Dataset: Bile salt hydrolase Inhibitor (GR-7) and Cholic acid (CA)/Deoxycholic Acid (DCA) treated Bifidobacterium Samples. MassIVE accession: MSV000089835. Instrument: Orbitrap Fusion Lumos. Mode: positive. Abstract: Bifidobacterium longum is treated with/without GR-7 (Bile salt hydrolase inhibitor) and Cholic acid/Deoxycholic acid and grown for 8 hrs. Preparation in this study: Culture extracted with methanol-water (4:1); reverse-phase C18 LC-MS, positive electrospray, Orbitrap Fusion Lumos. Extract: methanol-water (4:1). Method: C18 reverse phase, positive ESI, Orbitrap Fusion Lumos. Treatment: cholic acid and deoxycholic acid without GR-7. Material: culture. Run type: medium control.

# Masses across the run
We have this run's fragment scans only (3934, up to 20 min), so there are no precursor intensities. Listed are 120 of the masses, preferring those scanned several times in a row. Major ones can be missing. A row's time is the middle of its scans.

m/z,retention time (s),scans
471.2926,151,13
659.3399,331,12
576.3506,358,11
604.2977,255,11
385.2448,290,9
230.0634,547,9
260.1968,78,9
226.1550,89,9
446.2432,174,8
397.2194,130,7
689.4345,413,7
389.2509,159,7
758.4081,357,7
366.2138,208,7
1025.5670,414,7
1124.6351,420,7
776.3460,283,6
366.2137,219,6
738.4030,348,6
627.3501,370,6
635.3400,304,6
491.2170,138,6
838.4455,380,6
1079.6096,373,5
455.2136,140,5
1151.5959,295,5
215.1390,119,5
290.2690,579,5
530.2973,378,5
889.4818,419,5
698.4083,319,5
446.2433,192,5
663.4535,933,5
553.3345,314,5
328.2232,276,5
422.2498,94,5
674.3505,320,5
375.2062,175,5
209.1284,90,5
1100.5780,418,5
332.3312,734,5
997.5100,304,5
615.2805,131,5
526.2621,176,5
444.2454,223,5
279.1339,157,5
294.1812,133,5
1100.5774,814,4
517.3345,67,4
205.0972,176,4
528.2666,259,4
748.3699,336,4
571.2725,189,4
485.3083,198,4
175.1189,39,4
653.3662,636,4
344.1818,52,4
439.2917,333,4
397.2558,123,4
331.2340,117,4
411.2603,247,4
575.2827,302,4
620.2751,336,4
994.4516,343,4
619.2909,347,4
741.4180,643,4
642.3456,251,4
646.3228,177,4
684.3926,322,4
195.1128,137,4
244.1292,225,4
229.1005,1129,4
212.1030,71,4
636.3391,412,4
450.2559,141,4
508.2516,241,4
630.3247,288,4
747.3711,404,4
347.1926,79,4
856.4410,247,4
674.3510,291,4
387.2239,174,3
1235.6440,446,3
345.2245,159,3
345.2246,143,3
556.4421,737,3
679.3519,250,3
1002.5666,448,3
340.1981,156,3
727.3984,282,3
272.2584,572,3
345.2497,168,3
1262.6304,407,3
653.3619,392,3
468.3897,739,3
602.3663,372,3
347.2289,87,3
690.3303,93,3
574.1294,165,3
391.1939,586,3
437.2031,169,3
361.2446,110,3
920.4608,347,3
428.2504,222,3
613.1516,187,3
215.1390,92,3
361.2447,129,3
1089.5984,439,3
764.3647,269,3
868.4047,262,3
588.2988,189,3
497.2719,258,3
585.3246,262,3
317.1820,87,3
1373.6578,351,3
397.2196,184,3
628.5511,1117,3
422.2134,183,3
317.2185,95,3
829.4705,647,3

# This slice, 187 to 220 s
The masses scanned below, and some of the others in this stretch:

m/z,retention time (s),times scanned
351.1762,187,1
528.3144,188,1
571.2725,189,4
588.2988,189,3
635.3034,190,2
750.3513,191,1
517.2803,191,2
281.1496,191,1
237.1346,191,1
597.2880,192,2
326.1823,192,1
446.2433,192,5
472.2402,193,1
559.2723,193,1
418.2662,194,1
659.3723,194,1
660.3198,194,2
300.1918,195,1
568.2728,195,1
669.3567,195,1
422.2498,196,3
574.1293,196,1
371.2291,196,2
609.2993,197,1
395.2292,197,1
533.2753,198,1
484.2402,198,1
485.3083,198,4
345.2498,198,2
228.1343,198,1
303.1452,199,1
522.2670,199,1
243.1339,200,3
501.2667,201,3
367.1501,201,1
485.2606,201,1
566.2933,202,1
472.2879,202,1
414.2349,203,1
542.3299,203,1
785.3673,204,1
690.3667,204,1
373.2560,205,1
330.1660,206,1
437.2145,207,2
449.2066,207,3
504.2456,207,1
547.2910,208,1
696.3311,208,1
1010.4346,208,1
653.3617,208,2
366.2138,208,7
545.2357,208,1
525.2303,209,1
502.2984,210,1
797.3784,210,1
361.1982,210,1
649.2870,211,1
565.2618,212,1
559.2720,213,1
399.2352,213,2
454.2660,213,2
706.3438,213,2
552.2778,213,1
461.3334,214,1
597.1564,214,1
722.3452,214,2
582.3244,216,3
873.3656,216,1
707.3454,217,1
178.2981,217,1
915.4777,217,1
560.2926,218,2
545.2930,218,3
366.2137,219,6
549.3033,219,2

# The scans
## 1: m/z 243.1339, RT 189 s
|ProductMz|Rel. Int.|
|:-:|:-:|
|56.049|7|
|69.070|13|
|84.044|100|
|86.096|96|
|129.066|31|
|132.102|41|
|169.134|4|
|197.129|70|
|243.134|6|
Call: Level 3: related to the [M+H]+ ion of Pyroglutamylvaline, CC(C)C(NC(=O)C1CCC(=O)N1)C(=O)O, with +CH2 (+14.0157 Da). Likely C11H18N2O4, observed as [M+H]+. Likely change: one more CH2 (methylated form or homolog). The link is tentative.
Fragment ions:
- 243.134 C11H19N2O4+ precursor
- 197.129 C10H17N2O2+ (CH2O2 lost)
- 169.134 C9H17N2O+ (C2H2O3 lost)
- 132.102 C6H14NO2+ (C5H5NO2 lost)
- 129.066 C5H9N2O2+ (C6H10O2 lost)
- 86.096 C5H12N+ (C6H7NO4 lost)
- 84.044 C4H6NO+ (C7H13NO3 lost)
- 69.070 C5H9+ (C6H10N2O4 lost)
- 56.049 C3H6N+ (C8H13NO4 lost)

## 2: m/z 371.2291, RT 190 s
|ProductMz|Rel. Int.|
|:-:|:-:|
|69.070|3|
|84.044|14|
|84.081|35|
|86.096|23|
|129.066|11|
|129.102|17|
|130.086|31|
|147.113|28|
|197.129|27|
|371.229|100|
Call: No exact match. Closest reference: PyroGlu-Pro-Lys, NCCCCC(NC(=O)C1CCCN1C(=O)C1CCC(=O)N1)C(=O)O ([M+H]+ 355.1976), shifted by +16.0313 (+CH4). That gives C17H30N4O5 ([M+H]+). Treat the relationship as a lead only.
Fragment ions:
- 371.229 C17H31N4O5+ precursor
- 197.129 C10H17N2O2+ (C7H14N2O3 lost)
- 147.113 C6H15N2O2+
- 130.086 C6H12NO2+
- 129.102 C6H13N2O+
- 86.096 C5H12N+
- 84.081 C5H10N+
- 84.044 C4H6NO+

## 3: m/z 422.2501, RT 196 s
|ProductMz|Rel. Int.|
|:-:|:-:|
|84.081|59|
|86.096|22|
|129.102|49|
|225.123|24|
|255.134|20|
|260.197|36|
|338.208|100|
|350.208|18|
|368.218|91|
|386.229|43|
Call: C18H36N3O8+; most likely C18H35N3O8 as [M+H]+. No structure assigned. Estimated probability 0.91.
Fragment ions:
- 386.229 C18H32N3O6+ (2 H2O lost)
- 368.218 C18H30N3O5+ (3 H2O lost)
- 350.208 C18H28N3O4+
- 338.208 C17H28N3O4+
- 260.197 C12H26N3O3+ (C6H10O5 lost)
- 225.123 C11H17N2O3+
- 129.102 C6H13N2O+
- 86.096 C5H12N+
- 84.081 C5H10N+

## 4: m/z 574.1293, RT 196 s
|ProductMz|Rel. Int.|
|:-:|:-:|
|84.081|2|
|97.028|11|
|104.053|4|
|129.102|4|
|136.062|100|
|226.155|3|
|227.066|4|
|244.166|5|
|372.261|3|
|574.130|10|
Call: C19H25N7O12P+; most likely C19H24N7O12P as [M+H]+. No structure assigned. Estimated probability 0.97.
Fragment ions:
- 574.130 C19H25N7O12P+ precursor
- 227.066 C9H11N2O5+
- 136.062 C5H6N5+
- 97.028 C5H5O2+
Candidates for C19H24N7O12P [M+H]+, with the chance of each:
- Nc1ncnc2c1ncn2C1OC(CO)C(OP(=O)(O)OCC2OC(n3ccc(=O)[nH]c3=O)C(O)C2O)C1O 0.25
- Uridylyladenosine, Nc1ncnc2c1ncn2C1OC(COP(=O)(O)OC2C(CO)OC(n3ccc(=O)[nH]c3=O)C2O)C(O)C1O 0.17
- none of these 0.58

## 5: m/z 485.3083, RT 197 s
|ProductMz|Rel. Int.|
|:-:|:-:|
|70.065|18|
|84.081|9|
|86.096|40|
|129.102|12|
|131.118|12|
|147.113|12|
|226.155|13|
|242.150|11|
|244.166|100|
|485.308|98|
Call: C22H41N6O6+; most likely C22H40N6O6 as [M+H]+. No structure assigned. Estimated probability 0.98. Likely class: Polypeptides.
Fragment ions:
- 485.308 C22H41N6O6+ precursor
- 244.166 C11H22N3O3+
- 242.150 C11H20N3O3+
- 226.155 C11H20N3O2+
- 147.113 C6H15N2O2+
- 131.118 C6H15N2O+
- 129.102 C6H13N2O+
- 86.096 C5H12N+
- 84.081 C5H10N+
- 70.065 C4H8N+
Candidates for C22H40N6O6 [M+H]+, with the chance of each:
- CCC(C)C(N)C(=O)NC(CCC(N)=O)C(=O)N1CCCC1C(=O)NC(CCCCN)C(=O)O (in silico) 0.17
- CC(C)CC(N)C(=O)NC(CCC(N)=O)C(=O)N1CCCC1C(=O)NC(CCCCN)C(=O)O (in silico) 0.03
- none of these 0.80

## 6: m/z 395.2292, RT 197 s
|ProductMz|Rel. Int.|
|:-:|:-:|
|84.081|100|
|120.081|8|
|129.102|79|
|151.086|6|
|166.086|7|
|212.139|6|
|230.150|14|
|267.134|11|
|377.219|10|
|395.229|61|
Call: [M+H]+ of C19H30N4O5; a weak lead is Lys-Thr-Phe, CC(O)C(NC(=O)C(N)CCCCN)C(=O)NC(Cc1ccccc1)C(=O)O or something close to it. Estimated probability 0.52. Likely class: Polypeptides.
Fragment ions:
- 395.229 C19H31N4O5+ precursor
- 377.219 C19H29N4O4+ (H2O lost)
- 267.134 C13H19N2O4+ (C6H12N2O lost)
- 230.150 C10H20N3O3+ (C9H11NO2 lost)
- 212.139 C10H18N3O2+ (C9H13NO3 lost)
- 166.086 C9H12NO2+
- 151.086 C8H11N2O+
- 129.102 C6H13N2O+
- 120.081 C8H10N+
- 84.081 C5H10N+

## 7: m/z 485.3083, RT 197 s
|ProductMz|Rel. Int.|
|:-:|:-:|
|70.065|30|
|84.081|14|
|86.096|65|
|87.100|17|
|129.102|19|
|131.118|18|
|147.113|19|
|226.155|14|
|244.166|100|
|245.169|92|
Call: C22H41N6O6+; most likely C22H40N6O6 as [M+H]+. No structure assigned. Estimated probability 1.00.
Fragment ions:
- 244.166 C11H22N3O3+
- 226.155 C11H20N3O2+
- 147.113 C6H15N2O2+
- 131.118 C6H15N2O+
- 129.102 C6H13N2O+
- 86.096 C5H12N+
- 84.081 C5H10N+
- 70.065 C4H8N+
Candidates for C22H40N6O6 [M+H]+, with the chance of each:
- CCC(C)C(N)C(=O)NC(CCC(N)=O)C(=O)N1CCCC1C(=O)NC(CCCCN)C(=O)O (in silico) 0.11
- CC(C)CC(N)C(=O)NC(CCC(N)=O)C(=O)N1CCCC1C(=O)NC(CCCCN)C(=O)O (in silico) 0.03
- none of these 0.86

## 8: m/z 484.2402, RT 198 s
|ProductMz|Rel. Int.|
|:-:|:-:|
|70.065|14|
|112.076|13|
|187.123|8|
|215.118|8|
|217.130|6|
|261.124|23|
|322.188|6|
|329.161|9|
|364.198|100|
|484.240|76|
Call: Tentative composition C21H34N5O8+. Estimated probability 0.71.
Fragment ions:
- 484.240 C21H34N5O8+ precursor
- 364.198 C17H26N5O4+ (C4H8O4 lost)
- 322.188 C15H24N5O3+ (C6H10O5 lost)
- 261.124 C14H17N2O3+
- 217.130 C8H17N4O3+
- 215.118 C13H15N2O+
- 187.123 C12H15N2+
- 112.076 C6H10NO+
- 70.065 C4H8N+

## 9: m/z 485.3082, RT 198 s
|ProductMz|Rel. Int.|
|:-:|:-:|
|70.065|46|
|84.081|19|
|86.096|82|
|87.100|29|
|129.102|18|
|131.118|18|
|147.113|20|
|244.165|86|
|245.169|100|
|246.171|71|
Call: C22H41N6O6+; most likely C22H40N6O6 as [M+H]+. No structure assigned. Estimated probability 0.99.
Fragment ions:
- 244.165 C11H22N3O3+
- 147.113 C6H15N2O2+
- 131.118 C6H15N2O+
- 129.102 C6H13N2O+
- 86.096 C5H12N+
- 84.081 C5H10N+
- 70.065 C4H8N+
Candidates for C22H40N6O6 [M+H]+, with the chance of each:
- CCC(C)C(N)C(=O)NC(CCC(N)=O)C(=O)N1CCCC1C(=O)NC(CCCCN)C(=O)O (in silico) 0.11
- CC(C)CC(N)C(=O)NC(CCC(N)=O)C(=O)N1CCCC1C(=O)NC(CCCCN)C(=O)O (in silico) 0.03
- none of these 0.86

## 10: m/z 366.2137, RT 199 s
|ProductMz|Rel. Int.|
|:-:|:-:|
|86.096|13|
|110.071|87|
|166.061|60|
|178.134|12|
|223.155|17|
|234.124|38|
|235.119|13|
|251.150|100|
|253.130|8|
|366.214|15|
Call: [M+H]+ of C17H27N5O4; a weak lead is CC(C)CC(N)C(=O)NC(Cc1cnc[nH]1)C(=O)N1CCCC1C(=O)O or something close to it. Estimated probability 0.53.
Fragment ions:
- 366.214 C17H28N5O4+ precursor
- 253.130 C11H17N4O3+ (C6H11NO lost)
- 251.150 C12H19N4O2+ (C5H9NO2 lost)
- 235.119 C11H15N4O2+ (C6H13NO2 lost)
- 234.124 C12H16N3O2+ (C5H12N2O2 lost)
- 223.155 C11H19N4O+ (C6H9NO3 lost)
- 178.134 C10H16N3+ (C7H12N2O4 lost)
- 166.061 C7H8N3O2+
- 110.071 C5H8N3+
- 86.096 C5H12N+
Candidates for C17H27N5O4 [M+H]+, with the chance of each:
- CC(C)CC(N)C(=O)NC(Cc1cnc[nH]1)C(=O)N1CCCC1C(=O)O 0.39
- CCC(C)C(N)C(=O)NC(Cc1cnc[nH]1)C(=O)N1CCCC1C(=O)O 0.17
- none of these 0.44

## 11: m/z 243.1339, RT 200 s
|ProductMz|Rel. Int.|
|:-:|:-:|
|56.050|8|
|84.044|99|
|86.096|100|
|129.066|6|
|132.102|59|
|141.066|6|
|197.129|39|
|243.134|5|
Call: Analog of Pyroglutamylvaline (CC(C)C(NC(=O)C1CCC(=O)N1)C(=O)O); mass difference +14.0157, +CH2. Ion C11H19N2O4+, neutral C11H18N2O4. Probably one more CH2 (methylated form or homolog); the site is not known. The formula is firmer than the structure.
Fragment ions:
- 243.134 C11H19N2O4+ precursor
- 197.129 C10H17N2O2+ (CH2O2 lost)
- 132.102 C6H14NO2+ (C5H5NO2 lost)
- 129.066 C5H9N2O2+ (C6H10O2 lost)
- 86.096 C5H12N+ (C6H7NO4 lost)
- 84.044 C4H6NO+ (C7H13NO3 lost)
- 56.050 C3H6N+ (C8H13NO4 lost)

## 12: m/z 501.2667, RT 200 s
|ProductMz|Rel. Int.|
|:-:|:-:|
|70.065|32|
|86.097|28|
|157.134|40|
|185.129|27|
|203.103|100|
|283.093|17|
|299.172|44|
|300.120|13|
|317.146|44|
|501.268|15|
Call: C21H37N6O8+; most likely C21H36N6O8 as [M+H]+. No structure assigned. Estimated probability 0.98.
Fragment ions:
- 501.268 C21H37N6O8+ precursor
- 317.146 C12H21N4O6+ (C9H16N2O2 lost)
- 300.120 C12H18N3O6+
- 299.172 C13H23N4O4+
- 283.093 C12H15N2O6+
- 185.129 C9H17N2O2+
- 157.134 C8H17N2O+
- 86.097 C5H12N+
- 70.065 C4H8N+

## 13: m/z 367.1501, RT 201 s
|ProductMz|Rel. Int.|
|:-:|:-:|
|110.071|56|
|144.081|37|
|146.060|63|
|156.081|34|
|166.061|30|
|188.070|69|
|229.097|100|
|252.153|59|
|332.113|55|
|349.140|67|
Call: [M+H]+ of C17H22N2O7; best candidate, uncertain: 1-beta-D-Glucopyranosyl-L-tryptophan, NC(Cc1cn(C2OC(CO)C(O)C(O)C2O)c2ccccc12)C(=O)O. Estimated probability 0.66.
Fragment ions:
- 349.140 C17H21N2O6+ (H2O lost)
- 332.113 C17H18NO6+ (H2O + NH3 lost)
- 229.097 C13H13N2O2+ (C4H10O5 lost)
- 188.070 C11H10NO2+ (C6H13NO5 lost)
- 156.081 C11H10N+
- 146.060 C9H8NO+
- 144.081 C10H10N+
Candidates for C17H22N2O7 [M+H]+, with the chance of each:
- 1-beta-D-Glucopyranosyl-L-tryptophan, NC(Cc1cn(C2OC(CO)C(O)C(O)C2O)c2ccccc12)C(=O)O 0.66
- Tryptophan 2-C-mannoside, NC(Cc1c(C2OC(CO)C(O)C(O)C2O)[nH]c2ccccc12)C(=O)O 0.09
- none of these 0.25

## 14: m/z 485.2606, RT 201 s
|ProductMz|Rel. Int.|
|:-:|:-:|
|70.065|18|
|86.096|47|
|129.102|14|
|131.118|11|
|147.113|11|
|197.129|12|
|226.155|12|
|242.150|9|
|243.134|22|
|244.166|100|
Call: This mass peaks at the same time as that of scan 1, and the two masses fit one molecule, C11H18N2O4, as [M+H]+ there and [2M+H]+ here. So this ion is probably C22H37N4O8+.
Fragment ions:
- 244.166 C11H22N3O3+
- 243.134 C11H19N2O4+
- 242.150 C11H20N3O3+
- 226.155 C11H20N3O2+
- 197.129 C10H17N2O2+
- 147.113 C6H15N2O2+
- 131.118 C6H15N2O+
- 129.102 C6H13N2O+
- 86.096 C5H12N+
- 70.065 C4H8N+

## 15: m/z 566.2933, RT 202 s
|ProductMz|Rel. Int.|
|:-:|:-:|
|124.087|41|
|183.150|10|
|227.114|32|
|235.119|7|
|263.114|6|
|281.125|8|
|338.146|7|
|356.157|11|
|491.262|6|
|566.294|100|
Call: C25H40N7O8+; most likely C25H39N7O8 as [M+H]+. No structure assigned. Estimated probability 1.00. Likely class: Polypeptides.
Fragment ions:
- 566.294 C25H40N7O8+ precursor
- 491.262 C23H35N6O6+ (C2H5NO2 lost)
- 356.157 C14H22N5O6+
- 338.146 C14H20N5O5+
- 281.125 C12H17N4O4+
- 263.114 C12H15N4O3+
- 235.119 C11H15N4O2+
- 227.114 C9H15N4O3+
- 183.150 C10H19N2O+
- 124.087 C6H10N3+

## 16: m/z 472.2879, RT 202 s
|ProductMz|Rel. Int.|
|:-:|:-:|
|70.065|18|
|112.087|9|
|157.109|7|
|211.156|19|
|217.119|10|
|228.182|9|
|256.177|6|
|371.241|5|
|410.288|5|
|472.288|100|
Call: C20H38N7O6+; most likely C20H37N7O6 as [M+H]+. No structure assigned. Estimated probability 0.99.
Fragment ions:
- 472.288 C20H38N7O6+ precursor
- 410.288 C19H36N7O3+ (CH2O3 lost)
- 371.241 C16H31N6O4+ (C4H7NO2 lost)
- 256.177 C11H22N5O2+
- 228.182 C10H22N5O+
- 211.156 C10H19N4O+
- 157.109 C6H13N4O+
- 112.087 C5H10N3+
- 70.065 C4H8N+
Candidates for C20H37N7O6 [M+H]+, with the chance of each:
- CC(C)C(NC(=O)C(N)CCCNC(=N)N)C(=O)N1CCCC1C(=O)NC(C(=O)O)C(C)O (in silico) 0.15
- none of these 0.85

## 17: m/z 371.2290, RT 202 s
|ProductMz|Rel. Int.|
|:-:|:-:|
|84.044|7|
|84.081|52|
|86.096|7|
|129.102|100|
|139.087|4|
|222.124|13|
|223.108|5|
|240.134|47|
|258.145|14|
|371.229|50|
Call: Ion formula C17H31N4O5+; adduct and structure open. Estimated probability 1.00.
Fragment ions:
- 371.229 C17H31N4O5+ precursor
- 258.145 C11H20N3O4+ (C6H11NO lost)
- 240.134 C11H18N3O3+ (C6H13NO2 lost)
- 223.108 C11H15N2O3+ (C6H16N2O2 lost)
- 222.124 C11H16N3O2+ (C6H15NO3 lost)
- 139.087 C7H11N2O+
- 129.102 C6H13N2O+
- 86.096 C5H12N+
- 84.081 C5H10N+
- 84.044 C4H6NO+
Candidates, with the chance of each:
- Glu-Lys-Leu, CC(C)CC(NC(=O)C(CCCCN)NC(=O)C(N)CCC(=O)O)C(=O)O as [M+H-H2O]+ 0.06
- CC(C)CC(NC(=O)C(CCCCN)NC(=O)C1CCC(=O)N1)C(=O)O as [M+H]+ (in silico) 0.04
- Glu-Lys-Ile, CCC(C)C(NC(=O)C(CCCCN)NC(=O)C(N)CCC(=O)O)C(=O)O as [M+H-H2O]+ 0.04
- none of these 0.86

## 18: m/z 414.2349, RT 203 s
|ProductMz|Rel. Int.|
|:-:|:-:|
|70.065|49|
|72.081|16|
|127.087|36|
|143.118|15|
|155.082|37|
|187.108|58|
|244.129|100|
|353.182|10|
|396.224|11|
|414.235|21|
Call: Likely CC(N)C(=O)NC(C(=O)NCC(=O)N1CCCC1C(=O)NC(C)C(=O)O)C(C)C or a close isomer (C18H31N5O6, [M+H]+). Estimated probability 0.72.
Fragment ions:
- 414.235 C18H32N5O6+ precursor
- 396.224 C18H30N5O5+ (H2O lost)
- 353.182 C16H25N4O5+ (C2H7NO lost)
- 244.129 C10H18N3O4+ (C8H14N2O2 lost)
- 187.108 C8H15N2O3+
- 155.082 C7H11N2O2+
- 143.118 C7H15N2O+
- 127.087 C6H11N2O+
- 72.081 C4H10N+
- 70.065 C4H8N+

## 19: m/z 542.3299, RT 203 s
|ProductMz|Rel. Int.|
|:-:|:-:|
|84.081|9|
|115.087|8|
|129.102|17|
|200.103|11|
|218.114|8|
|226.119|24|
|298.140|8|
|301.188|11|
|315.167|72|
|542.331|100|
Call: C24H44N7O7+; most likely C24H43N7O7 as [M+H]+. No structure assigned. Estimated probability 0.85.
Fragment ions:
- 542.331 C24H44N7O7+ precursor
- 315.167 C13H23N4O5+
- 301.188 C13H25N4O4+
- 226.119 C10H16N3O3+
- 200.103 C8H14N3O3+
- 129.102 C6H13N2O+
- 115.087 C5H11N2O+
- 84.081 C5H10N+

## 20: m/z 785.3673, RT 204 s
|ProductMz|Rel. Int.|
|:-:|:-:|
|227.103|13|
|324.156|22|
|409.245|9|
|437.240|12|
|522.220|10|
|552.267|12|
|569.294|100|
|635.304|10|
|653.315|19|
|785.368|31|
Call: C33H53N8O14+; most likely C33H52N8O14 as [M+H]+. No structure assigned. Estimated probability 0.80.
Fragment ions:
- 785.368 C33H53N8O14+ precursor
- 653.315 C29H45N6O11+ (C4H8N2O3 lost)
- 635.304 C29H43N6O10+ (C4H10N2O4 lost)
- 522.220 C23H32N5O9+

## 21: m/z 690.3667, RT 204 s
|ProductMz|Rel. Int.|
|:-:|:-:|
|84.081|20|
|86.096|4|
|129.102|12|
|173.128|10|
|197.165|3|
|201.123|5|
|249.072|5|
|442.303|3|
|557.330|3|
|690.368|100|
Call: Tentative composition C29H52N7O12+. Estimated probability 0.69.
Fragment ions:
- 690.368 C29H52N7O12+ precursor
- 442.303 C21H40N5O5+
- 249.072 C8H13N2O7+
- 201.123 C9H17N2O3+
- 197.165 C11H21N2O+
- 173.128 C8H17N2O2+
- 129.102 C6H13N2O+
- 86.096 C5H12N+
- 84.081 C5H10N+

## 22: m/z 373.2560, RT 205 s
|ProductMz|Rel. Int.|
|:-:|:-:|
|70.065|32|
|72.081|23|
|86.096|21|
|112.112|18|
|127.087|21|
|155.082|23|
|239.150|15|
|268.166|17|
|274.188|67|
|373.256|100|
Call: C16H33N6O4+; most likely C16H32N6O4 as [M+H]+. No structure assigned. Estimated probability 0.76.
Fragment ions:
- 373.256 C16H33N6O4+ precursor
- 274.188 C11H24N5O3+ (C5H9NO lost)
- 268.166 C13H22N3O3+ (C3H11N3O lost)
- 239.150 C11H19N4O2+ (C5H14N2O2 lost)
- 155.082 C7H11N2O2+
- 127.087 C6H11N2O+
- 112.112 C7H14N+
- 86.096 C5H12N+
- 72.081 C4H10N+
- 70.065 C4H8N+
Candidates for C16H32N6O4 [M+H]+, with the chance of each:
- Val-Arg-Val, CC(C)C(N)C(=O)NC(CCCN=C(N)N)C(=O)NC(C(=O)O)C(C)C 0.14
- Val-Val-Arg, CC(C)C(N)C(=O)NC(C(=O)NC(CCCN=C(N)N)C(=O)O)C(C)C 0.08
- CCCC(NC(=O)C(N)C(C)C)C(=O)NC(CCCNC(=N)N)C(=O)O (in silico) 0.04
- none of these 0.74

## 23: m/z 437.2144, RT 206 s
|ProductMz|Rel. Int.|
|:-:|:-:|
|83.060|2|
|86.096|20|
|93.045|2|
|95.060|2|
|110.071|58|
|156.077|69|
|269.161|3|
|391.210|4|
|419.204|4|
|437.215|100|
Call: Ion formula C19H29N6O6+; adduct and structure open. Estimated probability 0.96.
Fragment ions:
- 437.215 C19H29N6O6+ precursor
- 419.204 C19H27N6O5+ (H2O lost)
- 391.210 C18H27N6O4+ (CH2O2 lost)
- 269.161 C12H21N4O3+ (C7H8N2O3 lost)
- 156.077 C6H10N3O2+
- 110.071 C5H8N3+
- 86.096 C5H12N+

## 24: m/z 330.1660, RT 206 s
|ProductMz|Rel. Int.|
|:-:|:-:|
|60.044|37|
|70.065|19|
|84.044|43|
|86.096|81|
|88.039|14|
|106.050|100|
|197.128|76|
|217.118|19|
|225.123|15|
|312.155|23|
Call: Ion formula C14H24N3O6+; adduct and structure open. Estimated probability 1.00.
Fragment ions:
- 312.155 C14H22N3O5+ (H2O lost)
- 225.123 C11H17N2O3+ (C3H7NO3 lost)
- 217.118 C9H17N2O4+ (C5H7NO2 lost)
- 197.128 C10H17N2O2+ (C4H7NO4 lost)
- 106.050 C3H8NO3+
- 88.039 C3H6NO2+
- 86.096 C5H12N+
- 84.044 C4H6NO+
- 70.065 C4H8N+
- 60.044 C2H6NO+
Candidates, with the chance of each:
- Glu-Leu-Ser, CC(C)CC(NC(=O)C(N)CCC(=O)O)C(=O)NC(CO)C(=O)O as [M+H-H2O]+ 0.12
- CC(C)CC(NC(=O)C1CCC(=O)N1)C(=O)NC(CO)C(=O)O as [M+H]+ (in silico) 0.07
- Glu-Ile-Ser, CCC(C)C(NC(=O)C(N)CCC(=O)O)C(=O)NC(CO)C(=O)O as [M+H-H2O]+ 0.04
- none of these 0.77

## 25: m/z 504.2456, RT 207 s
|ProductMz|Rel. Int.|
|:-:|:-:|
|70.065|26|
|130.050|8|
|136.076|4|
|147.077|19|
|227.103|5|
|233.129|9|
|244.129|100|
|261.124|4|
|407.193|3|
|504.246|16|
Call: C24H34N5O7+; most likely C24H33N5O7 as [M+H]+. No structure assigned. Estimated probability 1.00.
Fragment ions:
- 504.246 C24H34N5O7+ precursor
- 261.124 C14H17N2O3+
- 244.129 C10H18N3O4+
- 233.129 C13H17N2O2+
- 227.103 C10H15N2O4+
- 147.077 C5H11N2O3+
- 136.076 C8H10NO+
- 130.050 C5H8NO3+
- 70.065 C4H8N+
Candidates for C24H33N5O7 [M+H]+, with the chance of each:
- NC(=O)CCC(NC(=O)C1CCCN1C(=O)C(Cc1ccc(O)cc1)NC(=O)C1CCCN1)C(=O)O (in silico) 0.23
- none of these 0.77

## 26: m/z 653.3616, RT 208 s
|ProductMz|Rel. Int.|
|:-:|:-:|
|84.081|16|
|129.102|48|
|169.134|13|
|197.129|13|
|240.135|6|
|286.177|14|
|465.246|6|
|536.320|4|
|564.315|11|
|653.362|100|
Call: C29H49N8O9+; most likely C29H48N8O9 as [M+H]+. No structure assigned. Estimated probability 0.99.
Fragment ions:
- 653.362 C29H49N8O9+ precursor
- 564.315 C26H42N7O7+ (C3H7NO2 lost)
- 465.246 C21H33N6O6+ (C8H16N2O3 lost)
- 240.135 C11H18N3O3+
- 197.129 C10H17N2O2+
- 169.134 C9H17N2O+
- 129.102 C6H13N2O+
- 84.081 C5H10N+
Candidates for C29H48N8O9 [M+H]+, with the chance of each:
- CC(NC(=O)C(NC(=O)C1CCCN1C(=O)C(CCCCN)NC(=O)C(CCC(N)=O)NC(=O)C1CCC(=O)N1)C(C)C)C(=O)O (in silico) 0.10
- none of these 0.90

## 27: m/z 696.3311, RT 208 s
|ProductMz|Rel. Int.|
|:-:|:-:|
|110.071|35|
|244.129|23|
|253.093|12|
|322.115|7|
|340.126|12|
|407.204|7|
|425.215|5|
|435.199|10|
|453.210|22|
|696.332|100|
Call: C29H46N9O11+; most likely C29H45N9O11 as [M+H]+. No structure assigned. Estimated probability 0.99.
Fragment ions:
- 696.332 C29H46N9O11+ precursor
- 453.210 C19H29N6O7+
- 435.199 C19H27N6O6+
- 425.215 C18H29N6O6+
- 407.204 C18H27N6O5+
- 110.071 C5H8N3+

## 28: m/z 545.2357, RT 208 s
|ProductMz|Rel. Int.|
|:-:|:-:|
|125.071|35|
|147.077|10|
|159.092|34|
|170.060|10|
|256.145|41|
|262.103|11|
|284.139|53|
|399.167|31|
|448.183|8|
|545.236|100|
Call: C25H33N6O8+; most likely C25H32N6O8 as [M+H]+. No structure assigned. Estimated probability 0.99.
Fragment ions:
- 545.236 C25H33N6O8+ precursor
- 448.183 C20H26N5O7+ (C5H7NO lost)
- 399.167 C20H23N4O5+ (C5H10N2O3 lost)
- 284.139 C16H18N3O2+
- 262.103 C9H16N3O6+
- 256.145 C15H18N3O+
- 170.060 C11H8NO+
- 159.092 C10H11N2+
- 147.077 C5H11N2O3+
- 125.071 C6H9N2O+
Candidates for C25H32N6O8 [M+H]+, with the chance of each:
- NC(=O)CCC(NC(=O)C(CC(=O)O)NC(=O)C(Cc1c[nH]c2ccccc12)NC(=O)C1CCCN1)C(=O)O (in silico) 0.21
- none of these 0.79

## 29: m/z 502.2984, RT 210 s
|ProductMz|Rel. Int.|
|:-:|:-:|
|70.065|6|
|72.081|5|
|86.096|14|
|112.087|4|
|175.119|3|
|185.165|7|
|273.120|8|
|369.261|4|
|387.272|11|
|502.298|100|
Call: C21H40N7O7+; most likely C21H39N7O7 as [M+H]+. No structure assigned. Estimated probability 1.00.
Fragment ions:
- 502.298 C21H40N7O7+ precursor
- 387.272 C17H35N6O4+ (C4H5NO3 lost)
- 369.261 C17H33N6O3+ (C4H7NO4 lost)
- 273.120 C10H17N4O5+
- 185.165 C10H21N2O+
- 175.119 C6H15N4O2+
- 112.087 C5H10N3+
- 86.096 C5H12N+
- 72.081 C4H10N+
- 70.065 C4H8N+
Candidates for C21H39N7O7 [M+H]+, with the chance of each:
- CCC(C)C(N)C(=O)NC(C(=O)NC(CCCNC(=N)N)C(=O)NC(CC(=O)O)C(=O)O)C(C)C (in silico) 0.15
- none of these 0.85

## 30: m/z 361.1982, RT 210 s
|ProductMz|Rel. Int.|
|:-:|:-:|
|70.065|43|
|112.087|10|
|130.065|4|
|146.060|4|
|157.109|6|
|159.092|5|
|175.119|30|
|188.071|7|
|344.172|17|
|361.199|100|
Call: C17H25N6O3+; most likely C17H24N6O3 as [M+H]+. No structure assigned. Estimated probability 0.95.
Fragment ions:
- 361.199 C17H25N6O3+ precursor
- 344.172 C17H22N5O3+ (NH3 lost)
- 188.071 C11H10NO2+ (C6H15N5O lost)
- 175.119 C6H15N4O2+ (C11H10N2O lost)
- 159.092 C10H11N2+
- 157.109 C6H13N4O+
- 146.060 C9H8NO+
- 130.065 C9H8N+
- 112.087 C5H10N3+
- 70.065 C4H8N+
Candidates for C17H24N6O3 [M+H]+, with the chance of each:
- N=C(N)NCCCC(N)C(=O)NC(Cc1c[nH]c2ccccc12)C(=O)O 0.19
- none of these 0.81

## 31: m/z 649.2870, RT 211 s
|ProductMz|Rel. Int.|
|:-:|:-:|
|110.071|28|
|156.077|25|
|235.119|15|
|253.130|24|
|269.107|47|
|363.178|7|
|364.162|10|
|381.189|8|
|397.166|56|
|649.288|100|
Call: C27H41N10O7S+; most likely C27H40N10O7S as [M+H]+. No structure assigned. Estimated probability 0.99.
Fragment ions:
- 649.288 C27H41N10O7S+ precursor
- 156.077 C6H10N3O2+
- 110.071 C5H8N3+
Candidates for C27H40N10O7S [M+H]+, with the chance of each:
- CSCCC(N)C(=O)NC(Cc1cnc[nH]1)C(=O)NC(CCC(N)=O)C(=O)N1CCCC1C(=O)NC(Cc1cnc[nH]1)C(=O)O (in silico) 0.20
- CSCCC(N)C(=O)NC(Cc1cnc[nH]1)C(=O)NC(CCC(N)=O)C(=O)NC(Cc1cnc[nH]1)C(=O)N1CCCC1C(=O)O (in silico) 0.03
- none of these 0.77

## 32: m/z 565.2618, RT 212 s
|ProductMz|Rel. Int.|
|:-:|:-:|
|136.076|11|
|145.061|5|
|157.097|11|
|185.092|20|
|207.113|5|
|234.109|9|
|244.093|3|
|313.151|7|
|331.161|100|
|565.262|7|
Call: C25H37N6O9+; most likely C25H36N6O9 as [M+H]+. No structure assigned. Estimated probability 0.99.
Fragment ions:
- 565.262 C25H37N6O9+ precursor
- 331.161 C13H23N4O6+
- 313.151 C13H21N4O5+
- 234.109 C8H16N3O5+
- 207.113 C11H15N2O2+
- 185.092 C8H13N2O3+
- 157.097 C7H13N2O2+
- 145.061 C5H9N2O3+
- 136.076 C8H10NO+
Candidates for C25H36N6O9 [M+H]+, with the chance of each:
- CC(N)C(=O)NC(Cc1ccc(O)cc1)C(=O)N1CCCC1C(=O)NC(CO)C(=O)NCC(=O)NC(C)C(=O)O (in silico) 0.10
- CC(NC(=O)CNC(=O)C(CO)NC(=O)C1CCCN1C(=O)C(C)NC(=O)C(N)Cc1ccc(O)cc1)C(=O)O (in silico) 0.03
- none of these 0.87

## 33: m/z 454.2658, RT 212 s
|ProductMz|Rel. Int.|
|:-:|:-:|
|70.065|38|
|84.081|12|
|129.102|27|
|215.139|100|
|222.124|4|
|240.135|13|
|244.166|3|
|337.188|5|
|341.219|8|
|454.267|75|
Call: C21H36N5O6+; most likely C21H35N5O6 as [M+H]+. No structure assigned. Estimated probability 0.97.
Fragment ions:
- 454.267 C21H36N5O6+ precursor
- 240.135 C11H18N3O3+
- 215.139 C10H19N2O3+
- 129.102 C6H13N2O+
- 84.081 C5H10N+
- 70.065 C4H8N+
Candidates for C21H35N5O6 [M+H]+, with the chance of each:
- CC(C)C(NC(=O)C1CCCN1C(=O)C(CCCCN)NC(=O)C1CCC(=O)N1)C(=O)O (in silico) 0.21
- none of these 0.79

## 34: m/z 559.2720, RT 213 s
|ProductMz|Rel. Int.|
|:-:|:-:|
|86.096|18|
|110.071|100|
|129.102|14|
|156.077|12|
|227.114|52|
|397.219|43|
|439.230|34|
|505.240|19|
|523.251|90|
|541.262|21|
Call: C23H39N6O10+; most likely C23H38N6O10 as [M+H]+. No structure assigned. Estimated probability 0.96.
Fragment ions:
- 541.262 C23H37N6O9+ (H2O lost)
- 523.251 C23H35N6O8+ (2 H2O lost)
- 505.240 C23H33N6O7+ (3 H2O lost)
- 439.230 C19H31N6O6+ (C4H8O4 lost)
- 397.219 C17H29N6O5+ (C6H10O5 lost)
- 227.114 C9H15N4O3+
- 156.077 C6H10N3O2+
- 129.102 C6H13N2O+
- 110.071 C5H8N3+
- 86.096 C5H12N+

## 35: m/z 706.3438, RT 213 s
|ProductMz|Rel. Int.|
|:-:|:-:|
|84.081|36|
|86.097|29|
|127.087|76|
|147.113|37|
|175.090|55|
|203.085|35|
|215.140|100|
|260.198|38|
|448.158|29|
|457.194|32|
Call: C29H52N7O11S+; most likely C29H51N7O11S as [M+H]+. No structure assigned. This scan alone may not settle the call. Estimated probability 0.92.
Fragment ions:
- 260.198 C12H26N3O3+
- 215.140 C10H19N2O3+
- 175.090 C7H15N2OS+
- 147.113 C6H15N2O2+
- 127.087 C6H11N2O+
- 86.097 C5H12N+
- 84.081 C5H10N+

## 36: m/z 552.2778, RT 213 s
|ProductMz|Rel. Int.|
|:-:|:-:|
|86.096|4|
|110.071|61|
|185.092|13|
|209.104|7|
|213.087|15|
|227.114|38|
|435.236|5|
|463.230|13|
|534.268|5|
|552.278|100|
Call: Tentative composition C24H38N7O8+. Estimated probability 0.82. Likely class: Polypeptides.
Fragment ions:
- 552.278 C24H38N7O8+ precursor
- 534.268 C24H36N7O7+ (H2O lost)
- 463.230 C21H31N6O6+ (C3H7NO2 lost)
- 435.236 C20H31N6O5+ (C4H7NO3 lost)
- 227.114 C9H15N4O3+
- 209.104 C9H13N4O2+
- 185.092 C8H13N2O3+
- 110.071 C5H8N3+
- 86.096 C5H12N+

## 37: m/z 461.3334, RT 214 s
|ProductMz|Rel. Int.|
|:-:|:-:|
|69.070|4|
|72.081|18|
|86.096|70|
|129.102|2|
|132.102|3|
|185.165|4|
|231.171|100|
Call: Ion formula C22H45N4O6+; adduct and structure open. Estimated probability 0.98.
Fragment ions:
- 231.171 C11H23N2O3+
- 185.165 C10H21N2O+
- 86.096 C5H12N+
- 72.081 C4H10N+

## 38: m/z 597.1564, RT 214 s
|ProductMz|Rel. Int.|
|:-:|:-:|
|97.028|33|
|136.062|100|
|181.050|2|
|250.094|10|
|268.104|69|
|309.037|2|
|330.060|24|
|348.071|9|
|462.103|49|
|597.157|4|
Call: C20H26N10O10P+; most likely C20H25N10O10P as [M+H]+. No structure assigned. Estimated probability 0.99. Likely class: Purine nucleotides.
Fragment ions:
- 597.157 C20H26N10O10P+ precursor
- 250.094 C10H12N5O3+
- 136.062 C5H6N5+
- 97.028 C5H5O2+
Candidates for C20H25N10O10P [M+H]+, with the chance of each:
- Nc1ncnc2c1ncn2C1OC(COP(=O)(O)OC2C(CO)OC(n3cnc4c(N)ncnc43)C2O)C(O)C1O 0.46
- Nc1ncnc2c1ncn2C1OC(COP(=O)(O)OC2C(O)C(CO)OC2n2cnc3c(N)ncnc32)C(O)C1O 0.18
- Nc1ncnc2c1ncn2C1OC(COP(=O)(O)OCC2OC(n3cnc4c(N)ncnc43)C(O)C2O)C(O)C1O 0.03
- Nc1ncnc2c1ncn2C1OC(CO)C(OP(=O)(O)OC2C(CO)OC(n3cnc4c(N)ncnc43)C2O)C1O 0.03
- none of these 0.30

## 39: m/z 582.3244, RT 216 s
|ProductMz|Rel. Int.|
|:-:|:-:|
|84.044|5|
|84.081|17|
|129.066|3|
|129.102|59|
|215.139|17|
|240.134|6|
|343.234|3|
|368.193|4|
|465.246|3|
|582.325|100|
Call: C26H44N7O8+; most likely C26H43N7O8 as [M+H]+. No structure assigned. Estimated probability 0.99.
Fragment ions:
- 582.325 C26H44N7O8+ precursor
- 465.246 C21H33N6O6+ (C5H11NO2 lost)
- 368.193 C16H26N5O5+
- 343.234 C16H31N4O4+
- 240.134 C11H18N3O3+
- 215.139 C10H19N2O3+
- 129.102 C6H13N2O+
- 129.066 C5H9N2O2+
- 84.081 C5H10N+
- 84.044 C4H6NO+

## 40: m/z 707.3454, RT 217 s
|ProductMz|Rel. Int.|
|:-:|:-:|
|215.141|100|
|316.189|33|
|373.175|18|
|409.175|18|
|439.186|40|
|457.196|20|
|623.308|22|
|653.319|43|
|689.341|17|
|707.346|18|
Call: Tentative composition C29H52N7O11S+. The selected precursor is its M+1 isotope peak. Estimated probability 0.52.

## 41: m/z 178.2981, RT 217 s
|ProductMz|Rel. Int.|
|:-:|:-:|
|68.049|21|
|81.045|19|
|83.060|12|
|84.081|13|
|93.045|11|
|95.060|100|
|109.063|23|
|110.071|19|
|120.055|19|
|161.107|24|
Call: No confident match or formula.

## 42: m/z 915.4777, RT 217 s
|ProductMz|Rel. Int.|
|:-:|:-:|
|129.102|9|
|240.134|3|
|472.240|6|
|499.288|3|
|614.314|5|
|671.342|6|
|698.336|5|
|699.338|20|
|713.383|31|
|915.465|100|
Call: Fragments with one fitting formula: 129.102 C6H13N2O+.

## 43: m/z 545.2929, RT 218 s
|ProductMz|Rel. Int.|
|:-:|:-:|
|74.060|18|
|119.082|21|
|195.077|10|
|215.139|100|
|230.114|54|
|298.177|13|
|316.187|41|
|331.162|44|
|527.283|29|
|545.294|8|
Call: C23H41N6O9+; most likely C23H40N6O9 as [M+H]+. No structure assigned. Estimated probability 0.97.
Fragment ions:
- 545.294 C23H41N6O9+ precursor
- 527.283 C23H39N6O8+ (H2O lost)
- 331.162 C13H23N4O6+
- 316.187 C14H26N3O5+
- 298.177 C14H24N3O4+
- 230.114 C9H16N3O4+
- 215.139 C10H19N2O3+
- 195.077 C9H11N2O3+
- 119.082 C4H11N2O2+
- 74.060 C3H8NO+
Candidates for C23H40N6O9 [M+H]+, with the chance of each:
- CC(C)C(NC(=O)C1CCCN1C(=O)C(NC(=O)C(CCC(N)=O)NC(=O)C(N)C(C)O)C(C)O)C(=O)O (in silico) 0.22
- none of these 0.78

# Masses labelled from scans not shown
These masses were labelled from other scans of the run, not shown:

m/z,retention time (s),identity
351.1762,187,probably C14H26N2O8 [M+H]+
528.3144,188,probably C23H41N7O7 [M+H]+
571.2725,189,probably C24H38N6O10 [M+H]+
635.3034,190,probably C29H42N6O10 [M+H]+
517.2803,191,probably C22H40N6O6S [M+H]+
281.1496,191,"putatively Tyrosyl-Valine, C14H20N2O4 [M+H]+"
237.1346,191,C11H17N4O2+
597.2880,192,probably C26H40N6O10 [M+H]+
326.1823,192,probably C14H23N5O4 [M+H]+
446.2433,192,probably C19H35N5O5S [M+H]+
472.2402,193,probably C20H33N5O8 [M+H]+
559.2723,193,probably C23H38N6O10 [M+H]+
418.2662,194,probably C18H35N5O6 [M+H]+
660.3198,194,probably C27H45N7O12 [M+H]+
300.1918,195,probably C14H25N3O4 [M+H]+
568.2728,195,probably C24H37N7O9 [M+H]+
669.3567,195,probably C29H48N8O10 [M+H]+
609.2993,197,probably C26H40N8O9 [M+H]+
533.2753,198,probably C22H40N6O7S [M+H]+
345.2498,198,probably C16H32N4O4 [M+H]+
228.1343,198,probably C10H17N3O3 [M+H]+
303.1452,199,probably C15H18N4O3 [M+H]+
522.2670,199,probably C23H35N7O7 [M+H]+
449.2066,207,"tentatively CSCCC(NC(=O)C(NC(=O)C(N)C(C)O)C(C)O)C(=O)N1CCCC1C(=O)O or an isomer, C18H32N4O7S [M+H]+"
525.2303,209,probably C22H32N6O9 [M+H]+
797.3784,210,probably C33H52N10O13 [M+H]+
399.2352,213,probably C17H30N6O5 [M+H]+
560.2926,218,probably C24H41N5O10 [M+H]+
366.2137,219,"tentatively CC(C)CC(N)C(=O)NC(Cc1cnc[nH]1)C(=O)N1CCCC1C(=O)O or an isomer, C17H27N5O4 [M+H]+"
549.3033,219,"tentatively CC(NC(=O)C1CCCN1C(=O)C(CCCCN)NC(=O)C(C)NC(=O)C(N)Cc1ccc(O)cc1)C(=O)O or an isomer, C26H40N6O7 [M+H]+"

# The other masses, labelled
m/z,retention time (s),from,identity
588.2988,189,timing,probably [M+NH4]+ of the molecule that gives 571.2725 (C24H38N6O10)
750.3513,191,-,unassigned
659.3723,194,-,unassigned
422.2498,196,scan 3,probably C18H35N3O8 [M+H]+
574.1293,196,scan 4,probably C19H24N7O12P [M+H]+
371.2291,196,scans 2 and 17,probably C17H30N4O5 [M+H]+
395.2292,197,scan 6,"tentatively Lys-Thr-Phe or an isomer, C19H30N4O5 [M+H]+"
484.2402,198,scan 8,tentatively C21H34N5O8+
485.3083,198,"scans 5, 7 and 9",probably C22H40N6O6 [M+H]+
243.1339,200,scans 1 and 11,probably C11H18N2O4 [M+H]+
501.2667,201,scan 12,probably C21H36N6O8 [M+H]+
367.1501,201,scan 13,"tentatively 1-beta-D-Glucopyranosyl-L-tryptophan, C17H22N2O7 [M+H]+"
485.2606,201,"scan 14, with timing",probably [2M+H]+ of the molecule that gives 243.1339 (C11H18N2O4)
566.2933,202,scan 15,probably C25H39N7O8 [M+H]+
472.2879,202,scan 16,probably C20H37N7O6 [M+H]+
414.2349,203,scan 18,"likely CC(N)C(=O)NC(C(=O)NCC(=O)N1CCCC1C(=O)NC(C)C(=O)O)C(C)C or an isomer, C18H31N5O6 [M+H]+"
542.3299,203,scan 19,probably C24H43N7O7 [M+H]+
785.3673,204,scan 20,probably C33H52N8O14 [M+H]+
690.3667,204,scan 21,tentatively C29H52N7O12+
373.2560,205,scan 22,probably C16H32N6O4 [M+H]+
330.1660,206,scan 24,C14H24N3O6+
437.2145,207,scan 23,C19H29N6O6+
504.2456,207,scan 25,probably C24H33N5O7 [M+H]+
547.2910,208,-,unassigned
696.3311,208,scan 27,probably C29H45N9O11 [M+H]+
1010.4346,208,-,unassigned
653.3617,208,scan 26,probably C29H48N8O9 [M+H]+
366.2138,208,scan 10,"tentatively CC(C)CC(N)C(=O)NC(Cc1cnc[nH]1)C(=O)N1CCCC1C(=O)O or an isomer, C17H27N5O4 [M+H]+"
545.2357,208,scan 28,probably C25H32N6O8 [M+H]+
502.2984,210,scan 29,probably C21H39N7O7 [M+H]+
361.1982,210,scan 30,probably C17H24N6O3 [M+H]+
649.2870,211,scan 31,probably C27H40N10O7S [M+H]+
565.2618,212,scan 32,probably C25H36N6O9 [M+H]+
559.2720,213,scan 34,probably C23H38N6O10 [M+H]+
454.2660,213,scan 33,probably C21H35N5O6 [M+H]+
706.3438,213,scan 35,probably C29H51N7O11S [M+H]+
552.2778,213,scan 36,tentatively C24H38N7O8+
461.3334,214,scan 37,C22H45N4O6+
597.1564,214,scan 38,probably C20H25N10O10P [M+H]+
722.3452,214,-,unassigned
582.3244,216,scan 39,probably C26H43N7O8 [M+H]+
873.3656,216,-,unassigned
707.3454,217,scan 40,perhaps an isotope peak of C29H52N7O11S+
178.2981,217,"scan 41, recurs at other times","unassigned (perhaps background, or a peak's tail)"
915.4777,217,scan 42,unassigned
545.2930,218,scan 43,probably C23H40N6O9 [M+H]+

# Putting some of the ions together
- At 189 s, 2 masses probably come from one molecule, C24H38N6O10: 571.2725 [M+H]+ and 588.2988 [M+NH4]+.
- At 200 s, 2 masses probably come from one molecule, C11H18N2O4: 243.1339 [M+H]+ and 485.2606 [2M+H]+.